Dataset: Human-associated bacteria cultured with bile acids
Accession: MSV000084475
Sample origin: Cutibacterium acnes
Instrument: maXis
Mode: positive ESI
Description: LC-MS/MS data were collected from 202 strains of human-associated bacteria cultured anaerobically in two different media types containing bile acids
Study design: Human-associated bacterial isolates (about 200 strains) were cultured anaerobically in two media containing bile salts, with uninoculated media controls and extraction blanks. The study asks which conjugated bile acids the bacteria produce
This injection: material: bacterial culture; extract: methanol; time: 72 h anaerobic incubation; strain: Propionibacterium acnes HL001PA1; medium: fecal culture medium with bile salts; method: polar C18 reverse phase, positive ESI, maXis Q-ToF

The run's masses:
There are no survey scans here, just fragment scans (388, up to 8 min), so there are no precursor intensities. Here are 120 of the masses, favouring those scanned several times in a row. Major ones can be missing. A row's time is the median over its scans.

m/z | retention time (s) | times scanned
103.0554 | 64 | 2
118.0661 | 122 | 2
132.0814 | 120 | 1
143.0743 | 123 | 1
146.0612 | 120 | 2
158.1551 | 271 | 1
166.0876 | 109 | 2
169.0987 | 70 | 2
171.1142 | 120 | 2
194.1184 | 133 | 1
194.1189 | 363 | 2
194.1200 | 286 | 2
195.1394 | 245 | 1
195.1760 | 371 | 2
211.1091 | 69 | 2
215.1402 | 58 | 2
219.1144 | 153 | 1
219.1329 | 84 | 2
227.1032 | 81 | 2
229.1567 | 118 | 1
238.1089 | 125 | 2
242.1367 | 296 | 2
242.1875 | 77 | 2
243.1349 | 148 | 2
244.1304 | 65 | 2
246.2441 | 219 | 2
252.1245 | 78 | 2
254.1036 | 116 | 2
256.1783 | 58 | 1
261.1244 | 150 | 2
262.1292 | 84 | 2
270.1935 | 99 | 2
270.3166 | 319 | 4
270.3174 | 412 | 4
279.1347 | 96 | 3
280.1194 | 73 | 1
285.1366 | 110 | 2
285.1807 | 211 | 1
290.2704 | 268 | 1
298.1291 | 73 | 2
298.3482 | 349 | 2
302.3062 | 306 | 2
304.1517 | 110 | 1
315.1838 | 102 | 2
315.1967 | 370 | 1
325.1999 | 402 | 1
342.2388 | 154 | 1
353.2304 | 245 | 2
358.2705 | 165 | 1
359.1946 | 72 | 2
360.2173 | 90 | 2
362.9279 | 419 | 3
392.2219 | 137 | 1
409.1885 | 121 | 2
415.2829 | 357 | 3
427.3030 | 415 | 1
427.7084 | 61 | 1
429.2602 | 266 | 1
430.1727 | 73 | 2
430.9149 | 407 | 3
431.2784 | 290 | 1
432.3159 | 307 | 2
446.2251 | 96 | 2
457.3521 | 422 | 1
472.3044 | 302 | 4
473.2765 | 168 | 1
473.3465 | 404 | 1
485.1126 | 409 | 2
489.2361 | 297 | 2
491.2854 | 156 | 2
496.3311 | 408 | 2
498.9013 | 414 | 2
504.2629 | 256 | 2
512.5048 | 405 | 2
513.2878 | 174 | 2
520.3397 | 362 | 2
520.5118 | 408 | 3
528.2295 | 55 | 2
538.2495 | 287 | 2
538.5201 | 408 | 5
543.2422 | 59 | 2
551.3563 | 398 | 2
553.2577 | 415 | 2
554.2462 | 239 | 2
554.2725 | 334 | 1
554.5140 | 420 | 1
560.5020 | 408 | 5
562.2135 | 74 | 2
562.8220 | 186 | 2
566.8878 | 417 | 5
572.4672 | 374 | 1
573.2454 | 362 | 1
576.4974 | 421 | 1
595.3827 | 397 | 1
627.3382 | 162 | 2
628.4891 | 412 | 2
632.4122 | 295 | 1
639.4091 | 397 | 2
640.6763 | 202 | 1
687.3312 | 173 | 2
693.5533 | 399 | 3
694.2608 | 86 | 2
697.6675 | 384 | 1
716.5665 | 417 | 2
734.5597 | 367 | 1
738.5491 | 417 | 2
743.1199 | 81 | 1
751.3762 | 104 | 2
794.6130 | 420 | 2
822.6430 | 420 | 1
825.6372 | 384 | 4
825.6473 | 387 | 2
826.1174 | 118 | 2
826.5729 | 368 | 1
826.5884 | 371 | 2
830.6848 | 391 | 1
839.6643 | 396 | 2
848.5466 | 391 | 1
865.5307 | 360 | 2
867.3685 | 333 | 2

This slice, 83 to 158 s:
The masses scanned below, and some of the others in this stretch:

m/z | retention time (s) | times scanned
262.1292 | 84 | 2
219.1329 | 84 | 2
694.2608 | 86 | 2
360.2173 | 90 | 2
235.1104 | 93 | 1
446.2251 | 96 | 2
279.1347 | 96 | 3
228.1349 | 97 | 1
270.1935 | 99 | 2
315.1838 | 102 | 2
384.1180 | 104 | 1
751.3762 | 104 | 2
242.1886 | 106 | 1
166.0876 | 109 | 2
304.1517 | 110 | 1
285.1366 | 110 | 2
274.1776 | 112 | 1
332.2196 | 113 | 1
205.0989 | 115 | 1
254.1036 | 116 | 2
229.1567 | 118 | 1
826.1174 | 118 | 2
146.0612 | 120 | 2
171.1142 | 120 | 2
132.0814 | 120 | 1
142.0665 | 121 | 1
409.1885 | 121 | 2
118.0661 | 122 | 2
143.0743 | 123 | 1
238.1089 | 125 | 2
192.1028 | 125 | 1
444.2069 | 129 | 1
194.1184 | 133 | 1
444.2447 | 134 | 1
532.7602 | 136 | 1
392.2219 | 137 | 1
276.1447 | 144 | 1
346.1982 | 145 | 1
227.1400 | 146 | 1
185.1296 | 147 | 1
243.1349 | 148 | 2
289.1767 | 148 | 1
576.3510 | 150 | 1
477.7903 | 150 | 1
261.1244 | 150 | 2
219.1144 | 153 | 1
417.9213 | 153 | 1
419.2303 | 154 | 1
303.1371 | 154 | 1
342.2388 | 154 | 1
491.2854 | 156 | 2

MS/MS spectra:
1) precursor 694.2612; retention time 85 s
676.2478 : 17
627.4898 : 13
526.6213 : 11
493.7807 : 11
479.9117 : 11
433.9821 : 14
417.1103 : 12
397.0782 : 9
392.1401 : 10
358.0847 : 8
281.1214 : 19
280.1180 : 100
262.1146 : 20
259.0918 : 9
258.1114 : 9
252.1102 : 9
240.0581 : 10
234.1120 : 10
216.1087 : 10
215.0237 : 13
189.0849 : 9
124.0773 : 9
Ion C33H39F3N3O10+; neutral C33H38F3N3O10, RDBE 15; structure open.
Peak formulas, by exact mass: m/z 124.0773 C4H11FNO2+; m/z 189.0849 C5H12F3N2O2+; m/z 234.1120 C13H16NO3+; m/z 397.0782 C21H12F3N2O3+; m/z 676.2478 C33H37F3N3O9+ (H2O lost)

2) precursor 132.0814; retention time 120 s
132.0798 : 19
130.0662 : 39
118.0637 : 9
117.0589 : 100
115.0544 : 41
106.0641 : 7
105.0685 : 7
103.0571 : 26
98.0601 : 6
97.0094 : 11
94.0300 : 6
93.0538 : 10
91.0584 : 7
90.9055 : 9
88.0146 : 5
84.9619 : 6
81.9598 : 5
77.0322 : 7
The ion is C9H10N+. This scan alone may not settle the call. Much of the strong signal is not assigned to this ion.

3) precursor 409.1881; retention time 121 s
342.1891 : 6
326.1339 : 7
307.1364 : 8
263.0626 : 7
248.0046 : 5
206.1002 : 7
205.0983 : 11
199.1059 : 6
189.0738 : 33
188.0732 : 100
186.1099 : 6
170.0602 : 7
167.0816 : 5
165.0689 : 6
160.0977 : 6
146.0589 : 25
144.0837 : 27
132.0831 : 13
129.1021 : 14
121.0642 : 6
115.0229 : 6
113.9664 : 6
Likely formula C22H24N4O4 ([M+H]+, ion C22H25N4O4+). Much of the strong signal is not assigned to this ion.

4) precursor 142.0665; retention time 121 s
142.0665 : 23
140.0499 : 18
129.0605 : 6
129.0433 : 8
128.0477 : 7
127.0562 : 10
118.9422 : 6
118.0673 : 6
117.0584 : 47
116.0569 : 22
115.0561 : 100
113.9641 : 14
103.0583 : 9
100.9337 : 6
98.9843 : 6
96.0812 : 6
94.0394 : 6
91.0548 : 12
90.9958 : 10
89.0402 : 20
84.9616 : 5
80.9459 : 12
Mass differences fit HCN to 115.0561.

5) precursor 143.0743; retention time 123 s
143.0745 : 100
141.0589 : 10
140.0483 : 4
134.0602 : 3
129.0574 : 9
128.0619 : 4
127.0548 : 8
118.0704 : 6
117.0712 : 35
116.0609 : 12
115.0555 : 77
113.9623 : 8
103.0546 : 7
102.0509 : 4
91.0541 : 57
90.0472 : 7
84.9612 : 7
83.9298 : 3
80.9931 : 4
Fragments with one fitting formula: 127.0548 C10H7+, 103.0546 C8H7+.

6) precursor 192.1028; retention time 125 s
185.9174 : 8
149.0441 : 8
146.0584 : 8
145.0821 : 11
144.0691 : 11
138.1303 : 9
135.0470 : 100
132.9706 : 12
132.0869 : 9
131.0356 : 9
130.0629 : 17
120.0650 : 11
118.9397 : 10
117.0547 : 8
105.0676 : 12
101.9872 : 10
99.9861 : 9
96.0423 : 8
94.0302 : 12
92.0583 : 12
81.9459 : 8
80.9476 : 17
Best ion formula, uncertain: C11H14NO2+. This scan alone may not settle the call. Much of the strong signal is not assigned to this ion.

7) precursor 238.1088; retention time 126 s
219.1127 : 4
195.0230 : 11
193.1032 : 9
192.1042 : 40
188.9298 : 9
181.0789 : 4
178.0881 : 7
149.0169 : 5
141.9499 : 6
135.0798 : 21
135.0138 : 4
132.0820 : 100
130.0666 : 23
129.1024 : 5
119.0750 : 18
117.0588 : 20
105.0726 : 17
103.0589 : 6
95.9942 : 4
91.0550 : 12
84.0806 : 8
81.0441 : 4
The ion is C12H16NO4+. This scan alone may not settle the call.

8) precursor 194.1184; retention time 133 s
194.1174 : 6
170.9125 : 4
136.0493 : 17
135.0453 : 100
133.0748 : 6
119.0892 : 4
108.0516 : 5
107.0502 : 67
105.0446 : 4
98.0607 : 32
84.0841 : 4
The ion is C11H16NO2+. This scan alone may not settle the call.

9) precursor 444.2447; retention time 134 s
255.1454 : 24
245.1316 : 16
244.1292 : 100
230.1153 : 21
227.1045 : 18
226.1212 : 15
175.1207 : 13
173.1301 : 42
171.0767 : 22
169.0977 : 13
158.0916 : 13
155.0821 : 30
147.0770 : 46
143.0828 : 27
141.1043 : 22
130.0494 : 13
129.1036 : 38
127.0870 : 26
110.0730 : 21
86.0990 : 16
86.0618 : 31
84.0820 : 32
Best ion formula, uncertain: C19H34N5O7+.
Peak formulas, by exact mass: m/z 127.0870 C6H11N2O+; m/z 130.0494 C5H8NO3+; m/z 147.0770 C5H11N2O3+; m/z 155.0821 C7H11N2O2+; m/z 158.0916 C6H12N3O2+; m/z 169.0977 C8H13N2O2+; m/z 171.0767 C7H11N2O3+; m/z 227.1045 C13H13N3O+•; m/z 244.1292 C10H18N3O4+; m/z 255.1454 C11H19N4O3+ (C8H15NO4 lost)

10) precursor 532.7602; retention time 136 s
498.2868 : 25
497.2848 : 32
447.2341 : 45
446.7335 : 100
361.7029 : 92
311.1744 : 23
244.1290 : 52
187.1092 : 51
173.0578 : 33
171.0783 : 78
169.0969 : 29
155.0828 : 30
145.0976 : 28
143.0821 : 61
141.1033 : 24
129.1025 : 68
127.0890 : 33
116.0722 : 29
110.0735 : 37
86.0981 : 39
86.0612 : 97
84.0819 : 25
Fragments with one fitting formula: 129.1025 C6H13N2O+.

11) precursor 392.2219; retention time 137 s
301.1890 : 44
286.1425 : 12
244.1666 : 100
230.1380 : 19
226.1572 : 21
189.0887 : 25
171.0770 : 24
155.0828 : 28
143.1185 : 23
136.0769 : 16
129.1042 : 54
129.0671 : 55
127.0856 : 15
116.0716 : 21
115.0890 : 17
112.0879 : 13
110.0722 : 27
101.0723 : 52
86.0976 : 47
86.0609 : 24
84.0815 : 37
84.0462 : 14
Fragments with one fitting formula: 143.1185 C7H15N2O+, 86.0609 C4H8NO+, 84.0815 C5H10N+.

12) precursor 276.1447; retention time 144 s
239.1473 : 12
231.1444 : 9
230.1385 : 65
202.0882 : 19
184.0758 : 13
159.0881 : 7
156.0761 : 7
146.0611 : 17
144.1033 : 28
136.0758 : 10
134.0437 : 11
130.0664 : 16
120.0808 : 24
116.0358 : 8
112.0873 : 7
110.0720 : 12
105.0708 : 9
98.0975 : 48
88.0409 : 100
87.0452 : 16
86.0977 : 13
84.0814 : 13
The ion is C12H22NO6+. This scan alone may not settle the call.

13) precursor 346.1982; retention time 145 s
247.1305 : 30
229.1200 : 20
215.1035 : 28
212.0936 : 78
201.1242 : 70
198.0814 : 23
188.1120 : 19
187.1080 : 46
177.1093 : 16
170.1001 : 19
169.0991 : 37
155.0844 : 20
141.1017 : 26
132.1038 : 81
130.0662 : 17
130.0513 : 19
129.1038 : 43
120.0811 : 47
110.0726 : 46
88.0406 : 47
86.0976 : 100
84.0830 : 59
Likely formula C15H27N3O6 ([M+H]+, ion C15H28N3O6+).

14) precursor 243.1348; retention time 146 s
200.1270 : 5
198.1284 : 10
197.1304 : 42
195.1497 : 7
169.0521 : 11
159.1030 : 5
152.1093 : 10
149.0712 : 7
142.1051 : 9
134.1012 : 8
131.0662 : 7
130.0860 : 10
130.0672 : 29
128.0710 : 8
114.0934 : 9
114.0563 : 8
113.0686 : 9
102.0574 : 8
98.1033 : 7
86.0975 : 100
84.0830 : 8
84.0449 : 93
Likely formula C11H18N2O4 ([M+H]+, ion C11H19N2O4+).

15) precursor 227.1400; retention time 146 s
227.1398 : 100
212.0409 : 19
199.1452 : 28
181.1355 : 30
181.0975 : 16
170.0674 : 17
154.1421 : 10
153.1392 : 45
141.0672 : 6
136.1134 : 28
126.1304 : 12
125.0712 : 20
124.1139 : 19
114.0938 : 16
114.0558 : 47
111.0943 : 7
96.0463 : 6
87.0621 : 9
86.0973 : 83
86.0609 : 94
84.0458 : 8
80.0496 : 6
[M+H]+ of C11H18N2O3; probably cyclo(L-Leu-L-4-Hyp), CC(C)CC1NC(=O)C2CC(O)CN2C1=O or a near isomer. Likely class: Carboxylic acids and derivatives.
Peak formulas, by exact mass: m/z 80.0496 C5H6N+ (C6H13NO3 lost); m/z 86.0609 C4H8NO+ (C7H11NO2 lost); m/z 86.0973 C5H12N+ (C6H7NO3 lost); m/z 114.0558 C5H8NO2+ (C6H11NO lost); m/z 125.0712 C6H9N2O+ (C5H10O2 lost); m/z 153.1392 C9H17N2+ (C2H2O3 lost); m/z 181.0975 C9H13N2O2+ (C2H6O lost); m/z 199.1452 C10H19N2O2+ (CO lost); m/z 227.1398 precursor
Candidates for C11H18N2O3 [M+H]+, with the chance of each: cyclo(L-Leu-L-4-Hyp), CC(C)CC1NC(=O)C2CC(O)CN2C1=O, p=0.26; CC(C)CC1NC(=O)C2C(O)CCN2C1=O, p=0.13; CCC(C)C1NC(=O)C2CC(O)CN2C1=O, p=0.05; other, p=0.56

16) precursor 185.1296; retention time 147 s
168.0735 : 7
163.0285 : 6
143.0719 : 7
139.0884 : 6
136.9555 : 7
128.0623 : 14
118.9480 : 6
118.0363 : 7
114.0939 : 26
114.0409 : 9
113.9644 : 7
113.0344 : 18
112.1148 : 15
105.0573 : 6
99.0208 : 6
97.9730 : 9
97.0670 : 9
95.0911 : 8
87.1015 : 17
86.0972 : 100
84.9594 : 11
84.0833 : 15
The ion is C9H17N2O2+. Likely class: Carboxylic acids and derivatives. This scan alone may not settle the call.
Peak formulas, by exact mass: m/z 86.0972 C5H12N+ (C4H5NO2 lost); m/z 113.0344 C4H5N2O2+ (C5H12 lost)

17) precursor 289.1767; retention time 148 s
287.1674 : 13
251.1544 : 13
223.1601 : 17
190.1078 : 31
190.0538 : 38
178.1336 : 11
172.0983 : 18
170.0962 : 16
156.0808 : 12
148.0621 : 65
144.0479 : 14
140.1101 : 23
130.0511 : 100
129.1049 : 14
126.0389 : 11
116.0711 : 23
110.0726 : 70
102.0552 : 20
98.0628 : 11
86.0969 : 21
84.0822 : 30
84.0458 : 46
The ion is C13H25N2O5+. This scan alone may not settle the call.

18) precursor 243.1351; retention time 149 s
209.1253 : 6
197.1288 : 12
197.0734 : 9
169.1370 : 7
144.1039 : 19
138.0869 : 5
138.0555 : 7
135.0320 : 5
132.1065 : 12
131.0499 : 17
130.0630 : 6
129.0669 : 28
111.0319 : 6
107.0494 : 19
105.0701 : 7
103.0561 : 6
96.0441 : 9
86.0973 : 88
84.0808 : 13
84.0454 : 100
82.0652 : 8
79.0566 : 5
The ion is C11H19N2O4+. Likely class: Carboxylic acids and derivatives.
Peak formulas, by exact mass: m/z 82.0652 C5H8N+ (C6H11NO4 lost); m/z 84.0454 C4H6NO+ (C7H13NO3 lost); m/z 84.0808 C5H10N+ (C6H9NO4 lost); m/z 86.0973 C5H12N+ (C6H7NO4 lost); m/z 96.0441 C5H6NO+ (C6H13NO3 lost); m/z 105.0701 C8H9+ (C3H10N2O4 lost); m/z 107.0494 C7H7O+ (C4H12N2O3 lost); m/z 131.0499 C9H7O+; m/z 138.0555 C7H8NO2+ (C4H11NO2 lost); m/z 197.1288 C10H17N2O2+ (CH2O2 lost)

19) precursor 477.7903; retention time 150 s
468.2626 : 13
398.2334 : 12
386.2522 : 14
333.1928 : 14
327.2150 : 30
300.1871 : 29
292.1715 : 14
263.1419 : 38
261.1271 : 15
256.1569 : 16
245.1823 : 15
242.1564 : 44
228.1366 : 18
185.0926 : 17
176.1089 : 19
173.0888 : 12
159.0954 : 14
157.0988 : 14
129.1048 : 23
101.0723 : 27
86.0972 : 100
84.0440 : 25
Fragments with one fitting formula: 86.0972 C5H12N+, 84.0440 C4H6NO+.

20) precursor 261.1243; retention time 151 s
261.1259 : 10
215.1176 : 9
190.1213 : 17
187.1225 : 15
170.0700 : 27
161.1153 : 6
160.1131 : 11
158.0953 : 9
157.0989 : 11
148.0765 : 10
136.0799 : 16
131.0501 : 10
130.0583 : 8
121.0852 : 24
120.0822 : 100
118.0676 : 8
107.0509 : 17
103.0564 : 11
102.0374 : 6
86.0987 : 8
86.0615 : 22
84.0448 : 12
Likely formula C14H16N2O3 ([M+H]+, ion C14H17N2O3+).

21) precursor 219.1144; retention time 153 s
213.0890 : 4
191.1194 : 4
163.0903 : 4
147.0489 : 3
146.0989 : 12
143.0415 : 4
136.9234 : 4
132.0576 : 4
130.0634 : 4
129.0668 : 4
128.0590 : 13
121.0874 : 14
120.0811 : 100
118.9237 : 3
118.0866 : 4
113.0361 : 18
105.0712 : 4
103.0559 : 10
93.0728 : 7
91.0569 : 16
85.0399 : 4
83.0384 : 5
Likely formula C12H14N2O2 ([M+H]+, ion C12H15N2O2+). Likely class: Carboxylic acids and derivatives. This scan alone may not settle the call.
Peak formulas, by exact mass: m/z 120.0811 C8H10N+ (C4H5NO2 lost)
Candidates for C12H14N2O2 [M+H]+, with the chance of each: Cyclo(L-Phe-Ala), CC1NC(=O)C(Cc2ccccc2)NC1=O, p=0.47; other, p=0.53

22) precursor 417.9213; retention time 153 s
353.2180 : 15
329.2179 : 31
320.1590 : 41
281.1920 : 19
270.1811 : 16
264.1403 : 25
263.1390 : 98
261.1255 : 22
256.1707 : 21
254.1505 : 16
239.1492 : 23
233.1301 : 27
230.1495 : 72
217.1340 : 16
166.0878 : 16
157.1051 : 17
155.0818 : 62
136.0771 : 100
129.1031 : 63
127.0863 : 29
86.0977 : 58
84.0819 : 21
Fragments with one fitting formula: 129.1031 C6H13N2O+.

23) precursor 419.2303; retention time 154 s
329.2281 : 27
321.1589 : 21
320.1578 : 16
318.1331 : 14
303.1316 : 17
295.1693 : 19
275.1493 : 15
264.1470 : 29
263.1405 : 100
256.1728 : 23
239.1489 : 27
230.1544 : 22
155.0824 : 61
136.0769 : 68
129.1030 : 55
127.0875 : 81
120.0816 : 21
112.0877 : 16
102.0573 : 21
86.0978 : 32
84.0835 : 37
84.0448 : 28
Likely formula C21H30N4O5 ([M+H]+, ion C21H31N4O5+). This scan alone may not settle the call.
Peak formulas, by exact mass: m/z 84.0448 C4H6NO+; m/z 112.0877 C5H10N3+; m/z 120.0816 C8H10N+; m/z 127.0875 C6H11N2O+; m/z 129.1030 C6H13N2O+; m/z 155.0824 C7H11N2O2+; m/z 230.1544 C15H20NO+ (C6H11N3O4 lost); m/z 239.1489 C11H19N4O2+ (C10H12O3 lost); m/z 263.1405 C14H19N2O3+ (C7H12N2O2 lost); m/z 264.1470 C14H20N2O3+•; m/z 275.1493 C14H19N4O2+ (C7H12O3 lost); m/z 318.1331 C17H20NO5+ (C4H11N3 lost); m/z 321.1589 C20H21N2O2+
Candidates for C21H30N4O5 [M+H]+, with the chance of each: CC(C)C(N)C(=O)NCC(=O)N1CCCC1C(=O)NC(Cc1ccccc1)C(=O)O (in silico), p=0.16; other, p=0.84

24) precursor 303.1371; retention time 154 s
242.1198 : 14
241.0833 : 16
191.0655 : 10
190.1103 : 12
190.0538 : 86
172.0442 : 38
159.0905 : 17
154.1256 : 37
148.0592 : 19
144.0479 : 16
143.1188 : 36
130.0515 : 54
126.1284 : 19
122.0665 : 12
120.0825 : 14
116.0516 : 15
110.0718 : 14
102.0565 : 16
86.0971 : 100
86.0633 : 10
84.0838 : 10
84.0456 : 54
Likely formula C13H22N2O4S ([M+H]+, ion C13H23N2O4S+). Likely class: Carboxylic acids and derivatives.
Peak formulas, by exact mass: m/z 86.0971 C5H12N+; m/z 126.1284 C8H16N+ (C5H7NO4S lost); m/z 130.0515 C8H6N2+•; m/z 143.1188 C7H15N2O+ (C6H8O3S lost); m/z 144.0479 C6H10NOS+ (C7H13NO3 lost); m/z 190.0538 C7H12NO3S+ (C6H11NO lost); m/z 190.1103 C11H14N2O+•; m/z 242.1198 C12H20NO2S+ (CH3NO2 lost)

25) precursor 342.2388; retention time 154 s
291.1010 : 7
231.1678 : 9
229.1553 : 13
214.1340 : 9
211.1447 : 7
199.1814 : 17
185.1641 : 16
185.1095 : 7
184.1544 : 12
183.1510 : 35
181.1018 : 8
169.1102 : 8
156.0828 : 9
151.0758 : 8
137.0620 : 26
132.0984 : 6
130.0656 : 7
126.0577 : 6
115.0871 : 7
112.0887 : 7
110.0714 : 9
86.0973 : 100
Likely formula C17H31N3O4 ([M+H]+, ion C17H32N3O4+). This scan alone may not settle the call.
Peak formulas, by exact mass: m/z 86.0973 C5H12N+; m/z 110.0714 C5H8N3+; m/z 115.0871 C5H11N2O+; m/z 130.0656 C9H8N+; m/z 151.0758 C9H11O2+ (C8H21N3O2 lost); m/z 181.1018 C14H13+; m/z 185.1641 C10H21N2O+ (C7H11NO3 lost); m/z 199.1814 C11H23N2O+ (C6H9NO3 lost); m/z 211.1447 C11H19N2O2+ (C6H13NO2 lost); m/z 229.1553 C11H21N2O3+ (C6H11NO lost)

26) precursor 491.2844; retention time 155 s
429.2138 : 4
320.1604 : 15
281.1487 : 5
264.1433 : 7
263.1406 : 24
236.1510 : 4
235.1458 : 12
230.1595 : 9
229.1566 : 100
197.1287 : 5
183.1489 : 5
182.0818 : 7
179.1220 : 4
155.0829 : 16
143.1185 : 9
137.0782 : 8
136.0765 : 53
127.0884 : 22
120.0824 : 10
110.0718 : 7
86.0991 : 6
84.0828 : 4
Best ion formula, uncertain: C25H39N4O6+. This scan alone may not settle the call.
Peak formulas, by exact mass: m/z 110.0718 C5H8N3+; m/z 136.0765 C8H10NO+; m/z 143.1185 C7H15N2O+; m/z 182.0818 C9H12NO3+; m/z 183.1489 C10H19N2O+; m/z 197.1287 C10H17N2O2+; m/z 229.1566 C14H19N3+•; m/z 263.1406 C14H19N2O3+; m/z 281.1487 C14H21N2O4+; m/z 320.1604 C16H22N3O4+ (C9H17NO2 lost); m/z 429.2138 C22H29N4O5+
Candidates for C25H38N4O6 [M+H]+, with the chance of each: tyrosyl-l-valyl-l-prolyl-l-leucine, CC(C)CC(NC(=O)C1CCCN1C(=O)C(NC(=O)C(N)Cc1ccc(O)cc1)C(C)C)C(=O)O, p=0.19; other, p=0.81

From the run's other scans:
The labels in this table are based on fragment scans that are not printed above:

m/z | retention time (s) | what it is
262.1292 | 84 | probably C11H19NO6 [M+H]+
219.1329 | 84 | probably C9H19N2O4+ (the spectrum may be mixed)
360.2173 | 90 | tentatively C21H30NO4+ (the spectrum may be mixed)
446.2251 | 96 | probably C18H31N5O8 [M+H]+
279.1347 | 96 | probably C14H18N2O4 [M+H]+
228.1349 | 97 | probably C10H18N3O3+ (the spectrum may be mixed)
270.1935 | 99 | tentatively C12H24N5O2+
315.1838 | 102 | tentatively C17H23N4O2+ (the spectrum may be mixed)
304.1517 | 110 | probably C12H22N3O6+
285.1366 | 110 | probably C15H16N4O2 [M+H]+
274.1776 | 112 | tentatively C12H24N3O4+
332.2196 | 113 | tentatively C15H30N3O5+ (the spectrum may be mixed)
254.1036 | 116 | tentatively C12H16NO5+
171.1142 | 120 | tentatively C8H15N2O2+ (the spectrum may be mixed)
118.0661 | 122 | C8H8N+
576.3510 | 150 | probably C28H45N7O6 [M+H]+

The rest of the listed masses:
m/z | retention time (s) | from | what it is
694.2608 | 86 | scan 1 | C33H39F3N3O10+
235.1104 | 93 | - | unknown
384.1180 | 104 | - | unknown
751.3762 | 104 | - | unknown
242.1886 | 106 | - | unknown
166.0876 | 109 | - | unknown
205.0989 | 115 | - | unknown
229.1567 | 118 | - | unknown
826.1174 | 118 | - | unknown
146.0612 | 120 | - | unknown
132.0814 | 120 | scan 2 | probably C9H10N+ (the spectrum may be mixed)
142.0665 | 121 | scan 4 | unknown
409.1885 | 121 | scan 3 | probably C22H24N4O4 [M+H]+ (the spectrum may be mixed)
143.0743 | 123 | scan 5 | unknown
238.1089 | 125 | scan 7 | probably C12H16NO4+
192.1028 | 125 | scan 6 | tentatively C11H14NO2+ (the spectrum may be mixed)
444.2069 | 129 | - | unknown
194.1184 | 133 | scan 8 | probably C11H16NO2+
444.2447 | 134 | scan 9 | tentatively C19H34N5O7+
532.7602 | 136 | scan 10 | unknown
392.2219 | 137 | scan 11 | unknown
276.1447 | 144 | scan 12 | probably C12H22NO6+
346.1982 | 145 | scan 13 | probably C15H27N3O6 [M+H]+
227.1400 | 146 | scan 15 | likely cyclo(L-Leu-L-4-Hyp) or an isomer, C11H18N2O3 [M+H]+
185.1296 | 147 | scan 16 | probably C9H17N2O2+
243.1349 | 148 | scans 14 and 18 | probably C11H18N2O4 [M+H]+
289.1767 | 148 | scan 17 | probably C13H25N2O5+
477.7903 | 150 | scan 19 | unknown
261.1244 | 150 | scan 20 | probably C14H16N2O3 [M+H]+
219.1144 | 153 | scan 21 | probably C12H14N2O2 [M+H]+
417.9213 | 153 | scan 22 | unknown
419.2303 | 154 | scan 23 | probably C21H30N4O5 [M+H]+
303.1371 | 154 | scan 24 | probably C13H22N2O4S [M+H]+
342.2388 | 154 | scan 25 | probably C17H31N3O4 [M+H]+
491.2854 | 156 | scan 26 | tentatively C25H39N4O6+